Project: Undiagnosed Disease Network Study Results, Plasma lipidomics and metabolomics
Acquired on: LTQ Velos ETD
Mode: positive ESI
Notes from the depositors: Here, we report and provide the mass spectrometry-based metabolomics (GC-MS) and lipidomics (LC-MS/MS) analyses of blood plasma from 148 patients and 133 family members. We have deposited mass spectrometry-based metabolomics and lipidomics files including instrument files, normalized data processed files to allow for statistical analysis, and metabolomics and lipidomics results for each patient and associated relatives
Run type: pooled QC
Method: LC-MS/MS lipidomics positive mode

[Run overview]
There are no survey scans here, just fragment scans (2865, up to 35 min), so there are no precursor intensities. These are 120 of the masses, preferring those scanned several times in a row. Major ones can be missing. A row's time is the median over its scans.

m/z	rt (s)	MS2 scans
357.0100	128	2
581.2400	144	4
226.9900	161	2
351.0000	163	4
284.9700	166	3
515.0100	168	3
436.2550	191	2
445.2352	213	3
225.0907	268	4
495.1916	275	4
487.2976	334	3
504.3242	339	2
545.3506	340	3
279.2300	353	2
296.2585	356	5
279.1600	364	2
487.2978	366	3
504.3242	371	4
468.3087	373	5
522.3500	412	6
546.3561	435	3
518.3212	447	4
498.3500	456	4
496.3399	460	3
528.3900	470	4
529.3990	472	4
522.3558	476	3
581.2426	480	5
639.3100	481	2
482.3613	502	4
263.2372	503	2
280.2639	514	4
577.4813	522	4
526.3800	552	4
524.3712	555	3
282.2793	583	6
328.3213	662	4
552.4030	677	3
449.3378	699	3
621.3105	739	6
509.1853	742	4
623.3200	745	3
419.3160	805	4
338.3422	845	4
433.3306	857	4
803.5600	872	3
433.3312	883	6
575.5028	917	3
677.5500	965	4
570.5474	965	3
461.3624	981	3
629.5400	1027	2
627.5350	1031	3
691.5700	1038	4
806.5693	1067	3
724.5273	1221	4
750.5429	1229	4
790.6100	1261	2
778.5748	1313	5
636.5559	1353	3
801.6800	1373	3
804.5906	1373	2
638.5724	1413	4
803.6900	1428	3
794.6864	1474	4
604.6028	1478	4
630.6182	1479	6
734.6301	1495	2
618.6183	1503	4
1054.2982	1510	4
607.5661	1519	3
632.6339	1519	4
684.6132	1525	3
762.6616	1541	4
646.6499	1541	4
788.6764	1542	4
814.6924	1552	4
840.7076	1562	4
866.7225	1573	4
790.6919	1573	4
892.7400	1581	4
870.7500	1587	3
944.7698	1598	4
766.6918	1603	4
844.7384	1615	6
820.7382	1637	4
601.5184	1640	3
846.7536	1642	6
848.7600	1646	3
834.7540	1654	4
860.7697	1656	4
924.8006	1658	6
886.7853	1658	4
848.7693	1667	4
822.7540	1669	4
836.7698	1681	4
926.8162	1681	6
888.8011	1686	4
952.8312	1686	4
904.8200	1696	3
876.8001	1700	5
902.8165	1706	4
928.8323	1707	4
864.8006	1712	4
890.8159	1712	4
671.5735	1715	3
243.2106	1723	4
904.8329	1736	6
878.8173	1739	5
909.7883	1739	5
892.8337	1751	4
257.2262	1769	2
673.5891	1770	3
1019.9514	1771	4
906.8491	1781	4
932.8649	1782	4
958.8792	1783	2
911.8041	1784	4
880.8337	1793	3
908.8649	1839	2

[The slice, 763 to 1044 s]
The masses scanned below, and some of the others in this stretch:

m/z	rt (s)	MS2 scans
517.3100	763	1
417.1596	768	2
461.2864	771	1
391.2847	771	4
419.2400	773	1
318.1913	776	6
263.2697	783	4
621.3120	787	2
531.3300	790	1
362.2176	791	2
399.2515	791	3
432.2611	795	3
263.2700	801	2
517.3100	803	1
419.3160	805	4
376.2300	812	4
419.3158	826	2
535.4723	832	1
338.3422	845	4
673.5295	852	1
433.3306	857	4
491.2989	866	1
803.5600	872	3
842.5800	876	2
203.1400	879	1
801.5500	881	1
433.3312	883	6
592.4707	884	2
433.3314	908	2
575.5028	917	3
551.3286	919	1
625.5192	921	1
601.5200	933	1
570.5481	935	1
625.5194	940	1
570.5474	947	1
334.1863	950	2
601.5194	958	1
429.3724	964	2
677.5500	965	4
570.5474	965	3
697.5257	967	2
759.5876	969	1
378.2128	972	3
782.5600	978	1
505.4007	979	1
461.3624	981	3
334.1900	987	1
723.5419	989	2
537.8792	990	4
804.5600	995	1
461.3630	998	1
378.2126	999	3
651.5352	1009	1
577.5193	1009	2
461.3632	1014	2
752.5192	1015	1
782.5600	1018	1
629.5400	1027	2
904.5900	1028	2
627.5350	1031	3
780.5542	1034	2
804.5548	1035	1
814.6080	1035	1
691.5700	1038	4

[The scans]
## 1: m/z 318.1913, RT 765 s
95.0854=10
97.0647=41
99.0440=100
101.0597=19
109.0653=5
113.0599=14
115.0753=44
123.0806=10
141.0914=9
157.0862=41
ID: C15H28NO6+; most likely C15H24O6 as [M+NH4]+. No structure assigned.
Fragment ions: 157.0862 = C8H13O3+ | 141.0914 = C8H13O2+ | 123.0806 = C8H11O+ | 115.0753 = C6H11O2+ | 113.0599 = C6H9O2+ | 109.0653 = C7H9O+ | 101.0597 = C5H9O2+ | 99.0440 = C5H7O2+ | 97.0647 = C6H9O+ | 95.0854 = C7H11+
Possible structures for C15H24O6 [M+NH4]+ (probability): CC=COC1C(C2COC(C)(C)O2)OC2OC(C)(C)OC21: 11% | not listed: 89%

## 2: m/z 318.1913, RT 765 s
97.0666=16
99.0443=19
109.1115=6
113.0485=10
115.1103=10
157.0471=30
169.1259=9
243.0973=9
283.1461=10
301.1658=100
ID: Ion formula probably C15H28NO6+. This scan alone may not settle the call.
Fragment ions: 301.1658 = C15H25O6+ (loss of NH3) | 99.0443 = C5H7O2+

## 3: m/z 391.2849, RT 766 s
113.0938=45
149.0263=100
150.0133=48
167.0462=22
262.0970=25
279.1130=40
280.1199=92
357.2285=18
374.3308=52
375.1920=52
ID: Ion formula probably C24H39O4+. This scan alone may not settle the call. Much of the strong signal is not assigned to this ion.

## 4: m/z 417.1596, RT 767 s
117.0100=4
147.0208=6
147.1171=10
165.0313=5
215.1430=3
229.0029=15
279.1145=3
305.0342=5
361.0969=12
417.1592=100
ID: C19H31O6P2+; most likely C19H30O6P2 as [M+H]+. No structure assigned.
Fragment ions: 417.1592 = precursor | 361.0969 = C15H23O6P2+ (loss of C4H8) | 305.0342 = C11H15O6P2+ | 279.1145 = C15H20O3P+ | 229.0029 = C5H11O6P2+ | 215.1430 = C15H19O+ | 147.1171 = C11H15+ | 147.0208 = C5H8O3P+
Possible structures for C19H30O6P2 [M+H]+ (probability): CC(C)(C)c1ccc(OP2OCC3(COP(O)OC3)CO2)c(C(C)(C)C)c1: 51% | not listed: 49%

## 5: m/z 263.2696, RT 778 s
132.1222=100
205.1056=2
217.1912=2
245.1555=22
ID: Ion formula probably C14H35N2O2+. This scan alone may not settle the call. Much of the strong signal is not assigned to this ion.

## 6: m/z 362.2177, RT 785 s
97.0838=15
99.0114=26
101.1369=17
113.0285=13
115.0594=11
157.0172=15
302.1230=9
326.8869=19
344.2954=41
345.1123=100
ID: Composition C17H32NO7+; not identified further. This scan alone may not settle the call.

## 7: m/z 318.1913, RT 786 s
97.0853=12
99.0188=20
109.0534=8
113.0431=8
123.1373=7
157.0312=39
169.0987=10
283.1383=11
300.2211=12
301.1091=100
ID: Composition C15H28NO6+; not identified further. This scan alone may not settle the call. Much of the strong signal is not assigned to this ion.

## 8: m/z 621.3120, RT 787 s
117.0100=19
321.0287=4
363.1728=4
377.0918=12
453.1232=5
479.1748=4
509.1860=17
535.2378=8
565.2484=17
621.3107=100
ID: C33H51O7P2+; most likely C33H50O7P2 as [M+H]+. No structure assigned. This scan alone may not settle the call.
Fragment ions: 621.3107 = precursor | 565.2484 = C29H43O7P2+ (loss of C4H8) | 535.2378 = C28H41O6P2+ (loss of C5H10O) | 509.1860 = C25H35O7P2+ | 479.1748 = C24H33O6P2+ | 453.1232 = C21H27O7P2+ | 377.0918 = C15H23O7P2+ | 363.1728 = C20H28O4P+ | 321.0287 = C11H15O7P2+
Possible structures for C33H50O7P2 [M+H]+ (probability): CC(C)(C)c1ccc(OP2OCC3(CO2)COP(=O)(Oc2ccc(C(C)(C)C)cc2C(C)(C)C)OC3)c(C(C)(C)C)c1: 29% | CC(C)(C)c1ccc(OP2(=O)OCC3(CO2)COP(=O)(c2ccc(C(C)(C)C)cc2C(C)(C)C)OC3)c(C(C)(C)C)c1 (in silico): 3% | not listed: 68%

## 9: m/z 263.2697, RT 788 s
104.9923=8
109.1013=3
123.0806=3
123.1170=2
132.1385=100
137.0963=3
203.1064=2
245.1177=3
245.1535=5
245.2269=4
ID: Ion formula probably C14H35N2O2+.
Fragment ions: 132.1385 = C7H18NO+

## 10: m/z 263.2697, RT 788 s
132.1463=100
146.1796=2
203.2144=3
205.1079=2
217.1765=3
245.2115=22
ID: Ion formula probably C14H35N2O2+. This scan alone may not settle the call. Much of the strong signal is not assigned to this ion.

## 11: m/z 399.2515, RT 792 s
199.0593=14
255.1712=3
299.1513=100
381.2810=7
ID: Composition C18H40O7P+; not identified further. This scan alone may not settle the call. Much of the strong signal is not assigned to this ion.

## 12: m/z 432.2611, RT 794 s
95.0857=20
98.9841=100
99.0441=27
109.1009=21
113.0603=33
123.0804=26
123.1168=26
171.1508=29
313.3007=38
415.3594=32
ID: Low-mass fragments fit 123.1168 C9H15+, 113.0603 C6H9O2+, 109.1009 C8H13+, 99.0441 C5H7O2+, 95.0857 C7H11+. No confident formula. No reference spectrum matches.

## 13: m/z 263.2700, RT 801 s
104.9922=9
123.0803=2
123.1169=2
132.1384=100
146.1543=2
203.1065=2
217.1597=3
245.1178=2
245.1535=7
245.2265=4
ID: Ion formula probably C14H35N2O2+.
Fragment ions: 132.1384 = C7H18NO+

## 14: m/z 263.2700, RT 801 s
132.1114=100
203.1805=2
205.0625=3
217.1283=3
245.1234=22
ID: Ion formula probably C14H35N2O2+. This scan alone may not settle the call. Much of the strong signal is not assigned to this ion.

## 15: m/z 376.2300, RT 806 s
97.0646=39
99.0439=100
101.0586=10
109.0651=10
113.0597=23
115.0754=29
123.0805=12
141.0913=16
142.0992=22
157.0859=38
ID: Formula candidates: C16H35NNaO7+, score 0.86. If right, neutral C16H35NO7, [M+Na]+. Assuming C16H35NNaO7+: fragments: 157.0859 C8H13O3+, 141.0913 C8H13O2+, 123.0805 C8H11O+, 115.0754 C6H11O2+, 113.0597 C6H9O2+, 109.0651 C7H9O+, 99.0439 C5H7O2+, 97.0646 C6H9O+. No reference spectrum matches.

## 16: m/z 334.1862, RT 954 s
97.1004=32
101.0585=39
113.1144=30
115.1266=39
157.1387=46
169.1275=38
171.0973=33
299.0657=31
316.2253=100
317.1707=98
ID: Low-mass fragments fit 97.1004 C7H13+. No confident formula. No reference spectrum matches.

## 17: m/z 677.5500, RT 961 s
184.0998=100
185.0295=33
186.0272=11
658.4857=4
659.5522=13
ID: Ion formula probably C37H76N2O6P+. What was isolated is the M+2 isotope of that ion.

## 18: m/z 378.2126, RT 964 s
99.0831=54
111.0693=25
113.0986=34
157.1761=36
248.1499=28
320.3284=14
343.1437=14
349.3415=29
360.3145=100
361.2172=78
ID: Ion formula probably C17H32NO8+. This scan alone may not settle the call.

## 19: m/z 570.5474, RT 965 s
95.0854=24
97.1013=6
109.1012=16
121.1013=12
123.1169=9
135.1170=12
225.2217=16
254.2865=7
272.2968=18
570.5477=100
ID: Low-mass fragments fit 135.1170 C10H15+, 123.1169 C9H15+, 121.1013 C9H13+, 109.1012 C8H13+, 97.1013 C7H13+, 95.0854 C7H11+. No confident formula. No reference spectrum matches.

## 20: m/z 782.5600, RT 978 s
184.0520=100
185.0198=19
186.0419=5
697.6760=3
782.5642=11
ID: Tentatively the lipid PC 36:5 (C44H78NO8P, [M+H]+). What was isolated is the M+2 isotope of that ion.

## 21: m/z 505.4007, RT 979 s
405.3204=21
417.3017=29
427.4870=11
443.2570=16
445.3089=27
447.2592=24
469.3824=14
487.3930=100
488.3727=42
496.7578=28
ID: Ion formula probably C30H53N2O4+.

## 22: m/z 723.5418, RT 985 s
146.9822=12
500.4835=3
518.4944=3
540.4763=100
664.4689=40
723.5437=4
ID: Tentatively the lipid SM 34:2;O2 (C39H77N2O6P, [M+Na]+).
Fragment ions: 723.5437 = precursor | 664.4689 = C36H68NNaO6P+ (loss of C3H9N) | 146.9822 = C2H5NaO4P+

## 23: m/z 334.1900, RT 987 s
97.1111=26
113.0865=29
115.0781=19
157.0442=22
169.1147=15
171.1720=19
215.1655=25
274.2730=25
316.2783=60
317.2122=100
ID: No confident formula. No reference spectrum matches.

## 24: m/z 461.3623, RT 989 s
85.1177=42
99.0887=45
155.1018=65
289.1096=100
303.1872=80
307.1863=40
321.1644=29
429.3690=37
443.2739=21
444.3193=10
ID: Ion formula probably C29H49O4+. This scan alone may not settle the call. Much of the strong signal is not assigned to this ion.

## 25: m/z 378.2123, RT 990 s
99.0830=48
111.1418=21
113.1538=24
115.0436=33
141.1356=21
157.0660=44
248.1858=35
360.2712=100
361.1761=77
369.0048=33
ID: No confident formula. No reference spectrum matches.

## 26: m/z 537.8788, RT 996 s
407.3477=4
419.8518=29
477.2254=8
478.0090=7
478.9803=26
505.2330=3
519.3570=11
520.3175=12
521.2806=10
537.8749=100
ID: Likely inorganic or metal-containing ion. This scan alone may not settle the call.

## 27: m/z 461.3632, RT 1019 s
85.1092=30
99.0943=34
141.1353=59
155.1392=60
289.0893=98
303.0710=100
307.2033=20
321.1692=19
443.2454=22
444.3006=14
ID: Ion formula probably C29H49O4+. This scan alone may not settle the call. Much of the strong signal is not assigned to this ion.

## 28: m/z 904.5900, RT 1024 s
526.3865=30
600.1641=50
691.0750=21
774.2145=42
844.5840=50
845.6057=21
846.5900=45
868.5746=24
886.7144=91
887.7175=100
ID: Ion formula probably C47H87NO13P+.

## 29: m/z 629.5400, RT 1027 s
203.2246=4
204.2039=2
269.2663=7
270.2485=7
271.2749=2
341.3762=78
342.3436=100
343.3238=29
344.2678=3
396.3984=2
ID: Ion formula probably C41H71O4+. What was isolated is the M+2 isotope of that ion.

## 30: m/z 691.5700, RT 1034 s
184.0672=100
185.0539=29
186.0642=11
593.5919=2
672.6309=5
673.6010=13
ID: Likely inorganic or metal-containing ion. This scan alone may not settle the call.

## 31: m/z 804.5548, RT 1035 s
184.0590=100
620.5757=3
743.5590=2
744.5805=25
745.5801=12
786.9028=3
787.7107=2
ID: C44H80NNaO8P+; most likely C44H80NO8P as [M+Na]+. No structure assigned. Likely class: Glycerophospholipids. This scan alone may not settle the call.
Fragment ions: 184.0590 = C6H11NNaO4+

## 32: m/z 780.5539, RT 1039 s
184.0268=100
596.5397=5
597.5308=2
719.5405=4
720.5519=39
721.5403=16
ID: Ion formula probably C44H79NO8P+. This scan alone may not settle the call.

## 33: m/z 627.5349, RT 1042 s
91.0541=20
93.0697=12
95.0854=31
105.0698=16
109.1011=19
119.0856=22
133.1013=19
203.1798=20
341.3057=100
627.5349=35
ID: Ion formula probably C41H71O4+.
Fragment ions: 627.5349 = precursor | 341.3057 = C21H41O3+ | 203.1798 = C15H23+ | 133.1013 = C10H13+ | 119.0856 = C9H11+ | 109.1011 = C8H13+ | 105.0698 = C8H9+ | 95.0854 = C7H11+ | 93.0697 = C7H9+ | 91.0541 = C7H7+

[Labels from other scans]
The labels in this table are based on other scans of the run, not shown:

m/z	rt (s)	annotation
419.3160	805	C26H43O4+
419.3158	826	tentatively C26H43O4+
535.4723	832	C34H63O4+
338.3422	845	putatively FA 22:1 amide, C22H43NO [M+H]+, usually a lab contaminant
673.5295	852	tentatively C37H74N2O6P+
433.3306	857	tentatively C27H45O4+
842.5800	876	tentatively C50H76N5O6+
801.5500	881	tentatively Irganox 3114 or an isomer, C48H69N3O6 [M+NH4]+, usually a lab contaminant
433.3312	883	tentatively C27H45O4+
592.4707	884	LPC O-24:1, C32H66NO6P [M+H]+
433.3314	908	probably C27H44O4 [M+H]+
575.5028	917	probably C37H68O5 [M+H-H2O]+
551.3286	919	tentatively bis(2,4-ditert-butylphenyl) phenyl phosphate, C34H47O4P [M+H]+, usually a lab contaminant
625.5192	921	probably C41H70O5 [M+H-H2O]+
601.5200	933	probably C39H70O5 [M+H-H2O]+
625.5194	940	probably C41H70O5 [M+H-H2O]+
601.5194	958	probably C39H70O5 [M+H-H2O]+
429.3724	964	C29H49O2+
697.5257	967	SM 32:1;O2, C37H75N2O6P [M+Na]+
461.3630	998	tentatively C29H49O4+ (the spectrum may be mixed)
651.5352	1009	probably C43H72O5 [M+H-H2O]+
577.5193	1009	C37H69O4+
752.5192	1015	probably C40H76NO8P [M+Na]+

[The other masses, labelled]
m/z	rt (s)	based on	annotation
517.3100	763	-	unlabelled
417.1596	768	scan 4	probably C19H30O6P2 [M+H]+
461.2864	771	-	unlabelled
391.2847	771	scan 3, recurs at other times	tentatively C24H39O4+ (the spectrum may be mixed) (perhaps background, or a peak's tail)
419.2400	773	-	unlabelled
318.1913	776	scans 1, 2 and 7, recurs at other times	probably C15H24O6 [M+NH4]+ (perhaps background, or a peak's tail)
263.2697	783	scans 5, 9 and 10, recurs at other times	tentatively C14H35N2O2+ (the spectrum may be mixed) (perhaps background, or a peak's tail)
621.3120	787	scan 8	probably C33H50O7P2 [M+H]+
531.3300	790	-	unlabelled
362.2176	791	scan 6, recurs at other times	probably C17H32NO7+ (perhaps background, or a peak's tail)
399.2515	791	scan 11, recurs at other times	probably C18H40O7P+ (the spectrum may be mixed) (perhaps background, or a peak's tail)
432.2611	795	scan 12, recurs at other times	unlabelled (perhaps background, or a peak's tail)
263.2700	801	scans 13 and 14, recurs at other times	tentatively C14H35N2O2+ (perhaps background, or a peak's tail)
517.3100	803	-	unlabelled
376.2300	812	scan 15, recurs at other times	unlabelled (perhaps background, or a peak's tail)
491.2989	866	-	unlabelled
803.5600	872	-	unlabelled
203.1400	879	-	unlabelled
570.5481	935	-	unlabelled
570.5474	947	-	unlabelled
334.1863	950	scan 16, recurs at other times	unlabelled (perhaps background, or a peak's tail)
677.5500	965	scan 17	perhaps an isotope peak of C37H76N2O6P+
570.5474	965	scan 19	unlabelled
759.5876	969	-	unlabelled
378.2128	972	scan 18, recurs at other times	tentatively C17H32NO8+ (perhaps background, or a peak's tail)
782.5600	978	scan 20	perhaps an isotope peak of C44H79NO8P+
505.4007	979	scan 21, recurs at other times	tentatively C30H53N2O4+ (perhaps background, or a peak's tail)
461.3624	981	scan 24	tentatively C29H49O4+ (the spectrum may be mixed)
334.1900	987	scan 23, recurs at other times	unlabelled (perhaps background, or a peak's tail)
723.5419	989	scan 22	tentatively SM 34:2;O2, C39H77N2O6P [M+Na]+
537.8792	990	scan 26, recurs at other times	probably an inorganic or metal-containing ion (perhaps background, or a peak's tail)
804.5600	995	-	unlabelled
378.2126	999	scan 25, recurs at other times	unlabelled (perhaps background, or a peak's tail)
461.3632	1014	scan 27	tentatively C29H49O4+ (the spectrum may be mixed)
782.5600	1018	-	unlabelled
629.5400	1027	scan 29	perhaps an isotope peak of C41H71O4+
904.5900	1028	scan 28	tentatively C47H87NO13P+
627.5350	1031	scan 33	tentatively C41H71O4+
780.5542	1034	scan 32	tentatively C44H79NO8P+
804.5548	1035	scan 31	probably C44H80NO8P [M+Na]+
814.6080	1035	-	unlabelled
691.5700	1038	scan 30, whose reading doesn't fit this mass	unlabelled